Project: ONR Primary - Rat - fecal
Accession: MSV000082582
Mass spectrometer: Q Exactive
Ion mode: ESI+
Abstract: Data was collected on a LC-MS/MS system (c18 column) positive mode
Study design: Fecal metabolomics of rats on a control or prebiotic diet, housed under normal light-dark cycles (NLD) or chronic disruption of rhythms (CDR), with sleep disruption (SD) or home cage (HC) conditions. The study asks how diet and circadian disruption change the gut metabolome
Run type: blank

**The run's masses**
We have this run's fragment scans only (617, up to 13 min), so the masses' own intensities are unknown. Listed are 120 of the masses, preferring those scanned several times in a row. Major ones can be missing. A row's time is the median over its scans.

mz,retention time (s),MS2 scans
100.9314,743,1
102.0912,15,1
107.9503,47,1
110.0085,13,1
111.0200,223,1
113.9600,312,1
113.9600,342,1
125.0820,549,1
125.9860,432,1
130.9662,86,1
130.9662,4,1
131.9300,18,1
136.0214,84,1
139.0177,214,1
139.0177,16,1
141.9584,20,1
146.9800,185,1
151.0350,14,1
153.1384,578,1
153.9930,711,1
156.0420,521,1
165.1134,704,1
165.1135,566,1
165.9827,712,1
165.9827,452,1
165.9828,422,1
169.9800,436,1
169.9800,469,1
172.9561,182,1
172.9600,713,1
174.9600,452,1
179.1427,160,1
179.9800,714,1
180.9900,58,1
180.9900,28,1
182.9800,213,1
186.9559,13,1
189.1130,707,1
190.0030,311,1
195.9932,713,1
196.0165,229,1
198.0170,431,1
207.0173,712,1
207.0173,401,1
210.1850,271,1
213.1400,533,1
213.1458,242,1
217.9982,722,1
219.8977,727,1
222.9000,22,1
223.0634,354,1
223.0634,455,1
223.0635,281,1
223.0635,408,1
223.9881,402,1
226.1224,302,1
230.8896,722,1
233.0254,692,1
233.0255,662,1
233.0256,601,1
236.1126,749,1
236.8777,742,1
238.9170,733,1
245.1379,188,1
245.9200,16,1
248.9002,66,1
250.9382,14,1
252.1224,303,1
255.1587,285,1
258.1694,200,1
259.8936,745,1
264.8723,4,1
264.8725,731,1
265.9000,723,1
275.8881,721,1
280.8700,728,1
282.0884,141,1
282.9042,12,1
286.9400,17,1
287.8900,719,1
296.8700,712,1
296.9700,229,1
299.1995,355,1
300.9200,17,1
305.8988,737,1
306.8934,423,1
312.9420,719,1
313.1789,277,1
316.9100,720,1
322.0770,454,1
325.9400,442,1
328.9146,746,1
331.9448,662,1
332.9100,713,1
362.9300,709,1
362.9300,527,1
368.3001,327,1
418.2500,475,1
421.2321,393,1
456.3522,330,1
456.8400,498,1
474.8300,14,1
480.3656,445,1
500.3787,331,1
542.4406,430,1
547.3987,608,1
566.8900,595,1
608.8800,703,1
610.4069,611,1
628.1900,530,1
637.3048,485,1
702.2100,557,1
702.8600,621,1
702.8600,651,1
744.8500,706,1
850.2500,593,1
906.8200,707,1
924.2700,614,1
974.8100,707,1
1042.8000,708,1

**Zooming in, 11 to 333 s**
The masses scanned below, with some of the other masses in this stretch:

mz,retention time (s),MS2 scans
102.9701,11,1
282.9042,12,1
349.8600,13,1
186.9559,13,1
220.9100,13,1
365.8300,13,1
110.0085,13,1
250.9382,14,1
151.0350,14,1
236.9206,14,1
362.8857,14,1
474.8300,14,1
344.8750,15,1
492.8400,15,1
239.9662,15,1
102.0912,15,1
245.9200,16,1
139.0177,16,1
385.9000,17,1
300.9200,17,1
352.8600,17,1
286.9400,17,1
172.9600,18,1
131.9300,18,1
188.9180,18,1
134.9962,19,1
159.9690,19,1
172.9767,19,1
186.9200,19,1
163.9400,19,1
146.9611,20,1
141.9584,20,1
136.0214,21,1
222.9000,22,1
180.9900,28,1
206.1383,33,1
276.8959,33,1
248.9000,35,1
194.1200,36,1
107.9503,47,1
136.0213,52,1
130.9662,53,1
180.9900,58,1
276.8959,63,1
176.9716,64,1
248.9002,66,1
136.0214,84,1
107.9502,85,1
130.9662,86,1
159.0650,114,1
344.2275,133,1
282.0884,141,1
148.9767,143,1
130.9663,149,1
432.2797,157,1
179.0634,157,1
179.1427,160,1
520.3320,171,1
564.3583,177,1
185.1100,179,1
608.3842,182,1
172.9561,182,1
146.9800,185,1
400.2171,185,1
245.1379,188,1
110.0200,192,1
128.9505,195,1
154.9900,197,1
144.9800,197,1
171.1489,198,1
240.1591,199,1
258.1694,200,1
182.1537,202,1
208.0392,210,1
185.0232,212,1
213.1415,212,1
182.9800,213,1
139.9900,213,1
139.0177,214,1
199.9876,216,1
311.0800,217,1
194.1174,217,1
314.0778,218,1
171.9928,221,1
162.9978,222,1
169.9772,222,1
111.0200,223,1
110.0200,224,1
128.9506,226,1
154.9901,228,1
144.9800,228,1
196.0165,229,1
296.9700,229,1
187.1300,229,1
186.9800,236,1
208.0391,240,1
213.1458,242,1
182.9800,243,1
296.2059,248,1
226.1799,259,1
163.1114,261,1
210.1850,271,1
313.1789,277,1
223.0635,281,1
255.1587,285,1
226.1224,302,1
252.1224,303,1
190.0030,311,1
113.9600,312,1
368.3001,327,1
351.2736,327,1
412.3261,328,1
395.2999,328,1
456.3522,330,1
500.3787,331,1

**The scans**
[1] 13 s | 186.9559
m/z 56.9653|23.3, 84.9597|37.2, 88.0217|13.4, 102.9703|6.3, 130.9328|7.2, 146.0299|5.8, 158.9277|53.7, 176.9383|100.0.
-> Likely inorganic or metal-containing ion.

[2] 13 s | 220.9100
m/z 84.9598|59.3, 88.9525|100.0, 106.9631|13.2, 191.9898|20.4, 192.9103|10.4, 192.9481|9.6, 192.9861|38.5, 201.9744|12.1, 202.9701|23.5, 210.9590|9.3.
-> Likely inorganic or metal-containing ion.

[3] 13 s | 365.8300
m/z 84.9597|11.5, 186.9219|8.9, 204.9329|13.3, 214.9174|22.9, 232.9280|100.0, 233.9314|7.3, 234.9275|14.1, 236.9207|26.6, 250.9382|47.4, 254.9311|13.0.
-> Likely inorganic or metal-containing ion.

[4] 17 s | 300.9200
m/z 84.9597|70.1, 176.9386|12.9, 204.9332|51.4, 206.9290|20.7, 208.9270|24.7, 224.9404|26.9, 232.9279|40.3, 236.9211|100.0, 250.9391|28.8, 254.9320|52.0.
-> Likely inorganic or metal-containing ion.

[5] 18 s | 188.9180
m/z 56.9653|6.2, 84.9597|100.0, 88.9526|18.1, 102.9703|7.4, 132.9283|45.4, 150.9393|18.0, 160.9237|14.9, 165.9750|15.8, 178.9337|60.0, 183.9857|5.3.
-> Likely inorganic or metal-containing ion.

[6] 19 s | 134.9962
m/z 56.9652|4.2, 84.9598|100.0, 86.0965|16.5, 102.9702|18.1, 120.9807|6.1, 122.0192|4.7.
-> Likely calcium adduct ion: CaC3H6NONa+.

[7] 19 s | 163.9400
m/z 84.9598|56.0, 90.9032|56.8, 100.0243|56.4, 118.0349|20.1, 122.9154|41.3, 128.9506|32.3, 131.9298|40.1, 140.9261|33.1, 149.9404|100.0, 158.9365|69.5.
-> Likely inorganic or metal-containing ion.

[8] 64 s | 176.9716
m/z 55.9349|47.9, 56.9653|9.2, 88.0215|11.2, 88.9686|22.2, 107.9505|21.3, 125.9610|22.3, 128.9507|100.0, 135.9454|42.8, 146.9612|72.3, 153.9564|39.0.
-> Likely inorganic or metal-containing ion.

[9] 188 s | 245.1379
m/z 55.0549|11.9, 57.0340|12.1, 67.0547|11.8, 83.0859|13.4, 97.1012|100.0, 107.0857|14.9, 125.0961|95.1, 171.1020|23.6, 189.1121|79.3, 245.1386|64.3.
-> Ion formula C12H21O5+; adduct and structure open.
Peak assignments:
55.0549 = C4H7+ (loss of C8H14O5)
57.0340 = C3H5O+ (loss of C9H16O4)
67.0547 = C5H7+ (loss of C7H14O5)
83.0859 = C6H11+ (loss of C6H10O5)
97.1012 = C7H13+ (loss of C5H8O5)
107.0857 = C8H11+ (loss of C4H10O5)
125.0961 = C8H13O+ (loss of C4H8O4)
171.1020 = C9H15O3+ (loss of C3H6O2)
189.1121 = C9H17O4+ (loss of C3H4O)
245.1386 = C12H21O5+ (precursor)

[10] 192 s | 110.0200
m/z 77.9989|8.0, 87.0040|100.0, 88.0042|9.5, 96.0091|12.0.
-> Likely inorganic or metal-containing ion. This scan alone may not settle the call.

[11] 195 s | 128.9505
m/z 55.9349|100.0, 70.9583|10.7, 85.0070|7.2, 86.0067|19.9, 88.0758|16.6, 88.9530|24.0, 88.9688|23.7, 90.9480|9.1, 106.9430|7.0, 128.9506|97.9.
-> Likely inorganic or metal-containing ion.

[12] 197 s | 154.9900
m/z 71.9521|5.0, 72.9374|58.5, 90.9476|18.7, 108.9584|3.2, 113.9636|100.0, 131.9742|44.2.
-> Likely inorganic or metal-containing ion.

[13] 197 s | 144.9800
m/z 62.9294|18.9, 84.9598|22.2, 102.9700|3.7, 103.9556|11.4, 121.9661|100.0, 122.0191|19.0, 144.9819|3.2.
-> Likely inorganic or metal-containing ion.

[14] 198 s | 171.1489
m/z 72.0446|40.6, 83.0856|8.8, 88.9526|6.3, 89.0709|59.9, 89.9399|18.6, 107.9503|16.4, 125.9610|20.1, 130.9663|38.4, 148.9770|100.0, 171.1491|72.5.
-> Ion formula probably C9H19N2O+. Much of the strong signal is not assigned to this ion.

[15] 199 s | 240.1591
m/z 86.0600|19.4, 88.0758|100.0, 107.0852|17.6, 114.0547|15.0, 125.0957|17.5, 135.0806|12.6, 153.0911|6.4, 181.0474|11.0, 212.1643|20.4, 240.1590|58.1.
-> Ion formula C13H22NO3+; adduct and structure open.
Peak assignments:
86.0600 = C4H8NO+ (loss of C9H14O2)
88.0758 = C4H10NO+ (loss of C9H12O2)
107.0852 = C8H11+ (loss of C5H11NO3)
114.0547 = C5H8NO2+ (loss of C8H14O)
125.0957 = C8H13O+ (loss of C5H9NO2)
135.0806 = C9H11O+ (loss of C4H11NO2)
153.0911 = C9H13O2+ (loss of C4H9NO)
212.1643 = C12H22NO2+ (loss of CO)
240.1590 = C13H22NO3+ (precursor)

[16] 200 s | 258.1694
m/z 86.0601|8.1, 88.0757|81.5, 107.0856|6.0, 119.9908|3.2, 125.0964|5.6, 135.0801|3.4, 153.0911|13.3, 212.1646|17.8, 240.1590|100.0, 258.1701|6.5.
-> Ion C13H24NO4+, likely [M+H]+ of C13H23NO4; structure open.
Peak assignments:
86.0601 = C4H8NO+ (loss of C9H16O3)
88.0757 = C4H10NO+ (loss of C9H14O3)
107.0856 = C8H11+ (loss of C5H13NO4)
125.0964 = C8H13O+ (loss of C5H11NO3)
153.0911 = C9H13O2+ (loss of C4H11NO2)
212.1646 = C12H22NO2+ (loss of CH2O2)
240.1590 = C13H22NO3+ (loss of H2O)
258.1701 = C13H24NO4+ (precursor)
Chance of each structure for C13H23NO4 [M+H]+:
0.20 O=C(O)CCCCCCCC(=O)N1CCOCC1 (in silico)
0.80 none of these

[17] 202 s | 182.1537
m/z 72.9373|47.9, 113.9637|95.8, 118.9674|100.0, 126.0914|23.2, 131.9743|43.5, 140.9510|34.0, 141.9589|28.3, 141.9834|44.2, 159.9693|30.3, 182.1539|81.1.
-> Likely inorganic or metal-containing ion.

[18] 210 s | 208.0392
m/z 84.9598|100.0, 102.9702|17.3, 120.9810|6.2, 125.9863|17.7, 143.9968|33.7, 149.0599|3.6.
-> Likely calcium adduct ion: CaC7H10N3O2+.

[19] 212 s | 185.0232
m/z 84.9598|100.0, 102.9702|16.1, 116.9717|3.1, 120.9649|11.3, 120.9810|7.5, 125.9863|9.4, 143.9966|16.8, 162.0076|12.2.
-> Likely calcium adduct ion: CaC5H9N2O3+.

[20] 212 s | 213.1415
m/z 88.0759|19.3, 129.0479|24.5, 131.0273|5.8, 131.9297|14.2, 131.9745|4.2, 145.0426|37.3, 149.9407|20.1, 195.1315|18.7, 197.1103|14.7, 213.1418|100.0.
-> Mass differences fit H2O to 195.1315. No formula scored well. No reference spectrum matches.

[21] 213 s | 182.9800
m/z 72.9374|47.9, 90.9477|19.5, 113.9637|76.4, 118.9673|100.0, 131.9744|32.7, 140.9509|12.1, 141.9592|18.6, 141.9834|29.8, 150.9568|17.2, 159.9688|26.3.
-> Likely inorganic or metal-containing ion.

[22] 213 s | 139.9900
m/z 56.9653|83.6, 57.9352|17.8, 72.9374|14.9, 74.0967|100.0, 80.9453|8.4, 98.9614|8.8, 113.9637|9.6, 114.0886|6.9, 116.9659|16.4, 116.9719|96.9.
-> Likely inorganic or metal-containing ion.

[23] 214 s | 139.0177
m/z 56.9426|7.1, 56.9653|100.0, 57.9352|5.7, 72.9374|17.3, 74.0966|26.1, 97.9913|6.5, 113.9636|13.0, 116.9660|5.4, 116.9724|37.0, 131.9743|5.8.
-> Likely inorganic or metal-containing ion.

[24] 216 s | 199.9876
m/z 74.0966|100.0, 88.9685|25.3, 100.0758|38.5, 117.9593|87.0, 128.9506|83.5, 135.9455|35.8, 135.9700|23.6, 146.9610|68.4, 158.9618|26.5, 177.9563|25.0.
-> Likely inorganic or metal-containing ion.

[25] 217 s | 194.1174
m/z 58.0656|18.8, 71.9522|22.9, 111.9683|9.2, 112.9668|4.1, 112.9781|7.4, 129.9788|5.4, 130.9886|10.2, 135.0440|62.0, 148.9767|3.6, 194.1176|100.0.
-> Ion C11H16NO2+, likely [M]+ of C11H16NO2; structure open.
Peak assignments:
58.0656 = C3H8N+ (loss of C8H8O2)
135.0440 = C8H7O2+ (loss of C3H9N)
194.1176 = C11H16NO2+ (precursor)
Chance of each structure for C11H16NO2 [M]+:
0.48 (4-carboxyphenyl)methyl-trimethylazanium, C[N+](C)(C)Cc1ccc(C(=O)O)cc1
0.03 (3-carboxyphenyl)methyl-trimethylazanium, C[N+](C)(C)Cc1cccc(C(=O)O)c1
0.49 none of these

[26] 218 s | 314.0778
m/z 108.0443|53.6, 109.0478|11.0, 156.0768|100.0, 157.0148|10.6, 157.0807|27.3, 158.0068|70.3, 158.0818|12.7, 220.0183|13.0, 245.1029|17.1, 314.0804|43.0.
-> No formula scored well. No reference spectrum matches.

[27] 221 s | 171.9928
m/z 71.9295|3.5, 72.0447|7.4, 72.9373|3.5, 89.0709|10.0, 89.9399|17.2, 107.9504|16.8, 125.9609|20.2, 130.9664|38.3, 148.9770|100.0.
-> Likely inorganic or metal-containing ion.

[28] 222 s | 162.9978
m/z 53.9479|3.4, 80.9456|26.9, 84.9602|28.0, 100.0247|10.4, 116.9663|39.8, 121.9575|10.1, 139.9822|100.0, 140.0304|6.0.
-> Likely inorganic or metal-containing ion.

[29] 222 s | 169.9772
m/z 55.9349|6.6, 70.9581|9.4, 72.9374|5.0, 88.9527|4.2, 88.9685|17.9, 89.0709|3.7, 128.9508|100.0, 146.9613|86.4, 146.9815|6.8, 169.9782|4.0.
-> Likely inorganic or metal-containing ion.

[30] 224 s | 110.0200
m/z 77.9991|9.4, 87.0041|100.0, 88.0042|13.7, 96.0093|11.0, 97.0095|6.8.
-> Likely inorganic or metal-containing ion. This scan alone may not settle the call.

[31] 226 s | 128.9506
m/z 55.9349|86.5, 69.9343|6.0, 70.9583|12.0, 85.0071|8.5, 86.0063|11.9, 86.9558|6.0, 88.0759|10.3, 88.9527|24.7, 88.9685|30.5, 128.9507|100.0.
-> Likely inorganic or metal-containing ion.

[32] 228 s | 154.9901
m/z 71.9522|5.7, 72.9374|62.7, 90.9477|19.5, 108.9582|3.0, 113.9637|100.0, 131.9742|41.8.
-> Likely inorganic or metal-containing ion.

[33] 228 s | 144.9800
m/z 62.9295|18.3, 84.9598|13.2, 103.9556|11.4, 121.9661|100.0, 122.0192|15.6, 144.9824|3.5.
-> Likely inorganic or metal-containing ion.

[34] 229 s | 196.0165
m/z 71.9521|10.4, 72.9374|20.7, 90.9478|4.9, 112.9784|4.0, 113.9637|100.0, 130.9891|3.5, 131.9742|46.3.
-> Likely inorganic or metal-containing ion.

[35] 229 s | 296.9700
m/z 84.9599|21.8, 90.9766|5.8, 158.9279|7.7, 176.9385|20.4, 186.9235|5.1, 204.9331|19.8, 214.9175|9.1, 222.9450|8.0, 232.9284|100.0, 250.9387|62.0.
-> Likely inorganic or metal-containing ion.

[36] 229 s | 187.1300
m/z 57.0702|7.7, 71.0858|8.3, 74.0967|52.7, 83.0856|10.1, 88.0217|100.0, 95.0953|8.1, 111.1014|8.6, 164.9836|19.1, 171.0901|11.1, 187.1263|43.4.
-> No formula scored well. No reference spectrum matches.

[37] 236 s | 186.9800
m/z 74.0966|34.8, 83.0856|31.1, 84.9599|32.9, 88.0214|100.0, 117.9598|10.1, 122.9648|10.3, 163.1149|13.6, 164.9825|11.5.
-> Likely inorganic or metal-containing ion. This scan alone may not settle the call.

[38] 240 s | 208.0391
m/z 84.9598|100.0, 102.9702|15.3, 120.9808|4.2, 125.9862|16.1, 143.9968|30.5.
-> Likely calcium adduct ion: CaC7H10N3O2+.

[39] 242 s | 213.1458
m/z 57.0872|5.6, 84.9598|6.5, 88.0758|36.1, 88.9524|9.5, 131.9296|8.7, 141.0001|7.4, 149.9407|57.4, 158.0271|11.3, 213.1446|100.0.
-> Likely inorganic or metal-containing ion. This scan alone may not settle the call.

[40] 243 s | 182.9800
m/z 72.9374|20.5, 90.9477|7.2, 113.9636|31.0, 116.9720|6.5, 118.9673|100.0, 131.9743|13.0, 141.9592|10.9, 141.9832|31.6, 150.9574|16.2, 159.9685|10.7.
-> Likely inorganic or metal-containing ion.

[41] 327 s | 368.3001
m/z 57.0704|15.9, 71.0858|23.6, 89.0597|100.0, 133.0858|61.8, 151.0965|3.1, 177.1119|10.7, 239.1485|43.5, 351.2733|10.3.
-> [M+NH4]+ of C18H38O6, probably 3,6,9,12,15-Pentaoxatricosan-1-ol, CCCCCCCCOCCOCCOCCOCCOCCO.
Peak assignments:
57.0704 = C4H9+ from *CCCC
71.0858 = C5H11+ from *CCCCC
89.0597 = C4H9O2+ from *CCOCCO
133.0858 = C6H13O3+ from *CCOCCOCCO
177.1119 = C8H17O4+ from *CCOCCOCCOCCO
239.1485 = C10H23O6+ from *OCCOCCOCCOCCOCCO
351.2733 = C18H39O6+ (loss of NH3)
Chance of each structure for C18H38O6 [M+NH4]+:
0.71 3,6,9,12,15-Pentaoxatricosan-1-ol, CCCCCCCCOCCOCCOCCOCCOCCO
0.29 none of these

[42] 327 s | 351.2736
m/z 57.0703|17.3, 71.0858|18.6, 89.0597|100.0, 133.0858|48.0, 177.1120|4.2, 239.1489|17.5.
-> Elutes with scan 41, and the two masses fit one molecule, C18H38O6, as [M+NH4]+ there and [M+H]+ here. So this ion is probably C18H39O6+.
Peak assignments:
57.0703 = C4H9+
71.0858 = C5H11+
89.0597 = C4H9O2+
133.0858 = C6H13O3+
177.1120 = C8H17O4+ (loss of C10H22O2)
239.1489 = C10H23O6+ (loss of C8H16)
Chance of each structure for C18H38O6 [M+H]+:
0.50 3,6,9,12,15-Pentaoxatricosan-1-ol, CCCCCCCCOCCOCCOCCOCCOCCO
0.04 CCCCCC(CC)OCCOCCOCCOCCOCCO
0.46 none of these

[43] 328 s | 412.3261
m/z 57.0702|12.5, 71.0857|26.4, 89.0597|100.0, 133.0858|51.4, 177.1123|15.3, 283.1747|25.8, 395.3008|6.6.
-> Ion C20H46NO7+, likely [M+NH4]+ of C20H42O7; structure open.
Peak assignments:
57.0702 = C4H9+
71.0857 = C5H11+
89.0597 = C4H9O2+
133.0858 = C6H13O3+
177.1123 = C8H17O4+
283.1747 = C12H27O7+ (loss of C8H19N)
395.3008 = C20H43O7+ (loss of NH3)
Chance of each structure for C20H42O7 [M+NH4]+:
0.47 CCCCCCCCOCCOCCOCCOCCOCCOCCO
0.04 CCCCC(CC)COCCOCCOCCOCCOCCOCCO
0.49 none of these

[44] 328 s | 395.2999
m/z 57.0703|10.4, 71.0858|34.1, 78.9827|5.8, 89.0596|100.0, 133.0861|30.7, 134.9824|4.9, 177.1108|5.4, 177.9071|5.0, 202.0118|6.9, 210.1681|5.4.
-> Appears at about the same time as scan 43, and together they fit one molecule, C20H42O7, as [M+NH4]+ there and [M+H]+ here. The ion is then C20H43O7+.
Peak assignments:
57.0703 = C4H9+
71.0858 = C5H11+
89.0596 = C4H9O2+
133.0861 = C6H13O3+
Chance of each structure for C20H42O7 [M+H]+:
0.46 CCCCCCCCOCCOCCOCCOCCOCCOCCO
0.54 none of these

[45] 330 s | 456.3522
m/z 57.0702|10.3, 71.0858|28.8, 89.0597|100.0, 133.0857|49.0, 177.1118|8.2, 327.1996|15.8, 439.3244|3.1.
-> Ion C22H50NO8+, likely [M+NH4]+ of C22H46O8; structure open.
Peak assignments:
57.0702 = C4H9+
71.0858 = C5H11+
89.0597 = C4H9O2+
133.0857 = C6H13O3+
177.1118 = C8H17O4+
Chance of each structure for C22H46O8 [M+NH4]+:
0.47 CCCCCCCCOCCOCCOCCOCCOCCOCCOCCO
0.09 CCCCC(CC)COCCOCCOCCOCCOCCOCCOCCO
0.44 none of these

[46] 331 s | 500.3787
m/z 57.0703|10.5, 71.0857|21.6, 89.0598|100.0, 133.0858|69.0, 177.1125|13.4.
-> Ion C24H54NO9+, likely [M+NH4]+ of C24H50O9; structure open. Likely class: Organooxygen compounds.
Peak assignments:
57.0703 = C4H9+
71.0857 = C5H11+
89.0598 = C4H9O2+
133.0858 = C6H13O3+
177.1125 = C8H17O4+

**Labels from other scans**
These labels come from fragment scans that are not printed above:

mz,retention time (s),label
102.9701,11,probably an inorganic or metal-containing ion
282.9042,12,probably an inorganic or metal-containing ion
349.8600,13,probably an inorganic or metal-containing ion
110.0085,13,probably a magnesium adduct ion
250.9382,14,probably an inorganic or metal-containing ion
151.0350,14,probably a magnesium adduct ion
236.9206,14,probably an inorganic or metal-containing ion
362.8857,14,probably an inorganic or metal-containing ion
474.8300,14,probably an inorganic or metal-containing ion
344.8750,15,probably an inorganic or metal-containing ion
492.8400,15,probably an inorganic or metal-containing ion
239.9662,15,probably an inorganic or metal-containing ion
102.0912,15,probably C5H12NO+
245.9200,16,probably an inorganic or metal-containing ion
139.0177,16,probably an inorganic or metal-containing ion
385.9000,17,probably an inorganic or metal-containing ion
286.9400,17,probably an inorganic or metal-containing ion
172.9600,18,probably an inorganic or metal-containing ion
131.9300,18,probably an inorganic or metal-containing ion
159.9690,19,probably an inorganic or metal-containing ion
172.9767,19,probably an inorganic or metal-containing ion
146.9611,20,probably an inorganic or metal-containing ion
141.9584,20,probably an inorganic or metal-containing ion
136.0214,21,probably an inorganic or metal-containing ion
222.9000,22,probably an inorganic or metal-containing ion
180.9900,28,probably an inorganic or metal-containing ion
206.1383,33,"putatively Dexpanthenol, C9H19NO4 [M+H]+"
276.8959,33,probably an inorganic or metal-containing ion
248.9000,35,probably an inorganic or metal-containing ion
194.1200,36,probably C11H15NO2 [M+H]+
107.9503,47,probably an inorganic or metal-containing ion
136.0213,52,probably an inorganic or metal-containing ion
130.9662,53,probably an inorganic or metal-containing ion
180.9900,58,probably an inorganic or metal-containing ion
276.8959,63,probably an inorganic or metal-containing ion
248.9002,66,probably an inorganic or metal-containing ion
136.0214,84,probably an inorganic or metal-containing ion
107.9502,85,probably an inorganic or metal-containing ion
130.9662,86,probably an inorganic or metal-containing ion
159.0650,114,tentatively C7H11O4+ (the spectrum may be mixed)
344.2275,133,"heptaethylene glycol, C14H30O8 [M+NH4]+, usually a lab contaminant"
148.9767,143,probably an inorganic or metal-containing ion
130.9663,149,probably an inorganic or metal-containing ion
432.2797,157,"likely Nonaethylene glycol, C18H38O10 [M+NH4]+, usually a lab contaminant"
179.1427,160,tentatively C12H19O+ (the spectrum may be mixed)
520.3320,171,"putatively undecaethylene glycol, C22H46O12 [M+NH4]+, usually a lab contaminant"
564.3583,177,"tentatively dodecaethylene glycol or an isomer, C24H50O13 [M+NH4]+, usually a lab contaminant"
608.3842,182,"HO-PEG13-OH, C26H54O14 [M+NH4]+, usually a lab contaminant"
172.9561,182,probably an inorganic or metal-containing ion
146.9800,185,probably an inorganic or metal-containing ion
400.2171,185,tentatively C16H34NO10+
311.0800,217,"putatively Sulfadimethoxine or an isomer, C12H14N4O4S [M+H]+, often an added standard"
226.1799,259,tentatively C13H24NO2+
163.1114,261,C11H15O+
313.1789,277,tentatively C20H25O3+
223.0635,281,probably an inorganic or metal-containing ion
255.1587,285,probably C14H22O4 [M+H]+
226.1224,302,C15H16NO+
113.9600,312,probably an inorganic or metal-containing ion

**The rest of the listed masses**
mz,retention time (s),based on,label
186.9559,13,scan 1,probably an inorganic or metal-containing ion
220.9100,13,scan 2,probably an inorganic or metal-containing ion
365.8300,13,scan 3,probably an inorganic or metal-containing ion
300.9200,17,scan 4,probably an inorganic or metal-containing ion
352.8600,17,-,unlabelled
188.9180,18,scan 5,probably an inorganic or metal-containing ion
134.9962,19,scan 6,probably a calcium adduct ion
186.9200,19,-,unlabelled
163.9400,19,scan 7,probably an inorganic or metal-containing ion
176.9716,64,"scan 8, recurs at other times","probably an inorganic or metal-containing ion (perhaps background, or a peak's tail)"
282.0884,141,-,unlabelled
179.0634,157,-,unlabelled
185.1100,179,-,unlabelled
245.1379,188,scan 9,C12H21O5+
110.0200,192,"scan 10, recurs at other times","probably an inorganic or metal-containing ion (perhaps background, or a peak's tail)"
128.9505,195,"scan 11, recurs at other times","probably an inorganic or metal-containing ion (perhaps background, or a peak's tail)"
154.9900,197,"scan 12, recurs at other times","probably an inorganic or metal-containing ion (perhaps background, or a peak's tail)"
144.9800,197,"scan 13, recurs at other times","probably an inorganic or metal-containing ion (perhaps background, or a peak's tail)"
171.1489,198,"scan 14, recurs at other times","tentatively C9H19N2O+ (the spectrum may be mixed) (perhaps background, or a peak's tail)"
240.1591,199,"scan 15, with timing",probably [M+H-H2O]+ of the molecule that gives 258.1694 (C13H23NO4)
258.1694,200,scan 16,probably C13H23NO4 [M+H]+
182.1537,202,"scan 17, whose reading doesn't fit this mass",unlabelled
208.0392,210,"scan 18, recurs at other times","probably a calcium adduct ion (perhaps background, or a peak's tail)"
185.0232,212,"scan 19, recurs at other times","probably a calcium adduct ion (perhaps background, or a peak's tail)"
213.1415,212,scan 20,unlabelled
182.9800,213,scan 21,probably an inorganic or metal-containing ion
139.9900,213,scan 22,probably an inorganic or metal-containing ion
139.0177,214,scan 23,probably an inorganic or metal-containing ion
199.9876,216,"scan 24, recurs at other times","probably an inorganic or metal-containing ion (perhaps background, or a peak's tail)"
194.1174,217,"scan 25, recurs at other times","probably C11H16NO2 [M]+ (perhaps background, or a peak's tail)"
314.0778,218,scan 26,unlabelled
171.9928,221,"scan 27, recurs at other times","probably an inorganic or metal-containing ion (perhaps background, or a peak's tail)"
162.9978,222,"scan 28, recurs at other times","probably an inorganic or metal-containing ion (perhaps background, or a peak's tail)"
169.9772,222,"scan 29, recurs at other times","probably an inorganic or metal-containing ion (perhaps background, or a peak's tail)"
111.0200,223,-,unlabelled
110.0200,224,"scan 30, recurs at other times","probably an inorganic or metal-containing ion (perhaps background, or a peak's tail)"
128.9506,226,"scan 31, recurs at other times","probably an inorganic or metal-containing ion (perhaps background, or a peak's tail)"
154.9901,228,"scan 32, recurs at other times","probably an inorganic or metal-containing ion (perhaps background, or a peak's tail)"
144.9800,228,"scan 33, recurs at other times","probably an inorganic or metal-containing ion (perhaps background, or a peak's tail)"
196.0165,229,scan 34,probably an inorganic or metal-containing ion
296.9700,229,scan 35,probably an inorganic or metal-containing ion
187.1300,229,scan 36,unlabelled
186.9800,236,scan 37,probably an inorganic or metal-containing ion
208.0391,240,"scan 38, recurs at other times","probably a calcium adduct ion (perhaps background, or a peak's tail)"
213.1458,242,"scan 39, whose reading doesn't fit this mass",unlabelled
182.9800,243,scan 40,probably an inorganic or metal-containing ion
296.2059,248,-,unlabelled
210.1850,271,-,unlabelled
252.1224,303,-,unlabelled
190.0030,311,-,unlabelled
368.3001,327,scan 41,"likely 3,6,9,12,15-Pentaoxatricosan-1-ol, C18H38O6 [M+NH4]+, usually a lab contaminant"
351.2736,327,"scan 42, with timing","probably [M+H]+ of the molecule that gives 368.3001 (likely 3,6,9,12,15-Pentaoxatricosan-1-ol), usually a lab contaminant"
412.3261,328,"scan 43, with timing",probably [M+NH4]+ of the molecule that gives 395.2999 (C20H42O7)
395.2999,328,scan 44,probably C20H42O7 [M+H]+
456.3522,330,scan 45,probably C22H46O8 [M+NH4]+
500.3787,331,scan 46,probably C24H50O9 [M+NH4]+

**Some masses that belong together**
- At 200 s, 2 masses probably come from one molecule, C13H23NO4: 258.1694 [M+H]+ and 240.1591 [M+H-H2O]+.
- At 327 s, 2 masses probably come from one molecule, likely 3,6,9,12,15-Pentaoxatricosan-1-ol (C18H38O6), usually a lab contaminant: 368.3001 [M+NH4]+ and 351.2736 [M+H]+.
- At 328 s, 2 masses probably come from one molecule, C20H42O7: 395.2999 [M+H]+ and 412.3261 [M+NH4]+.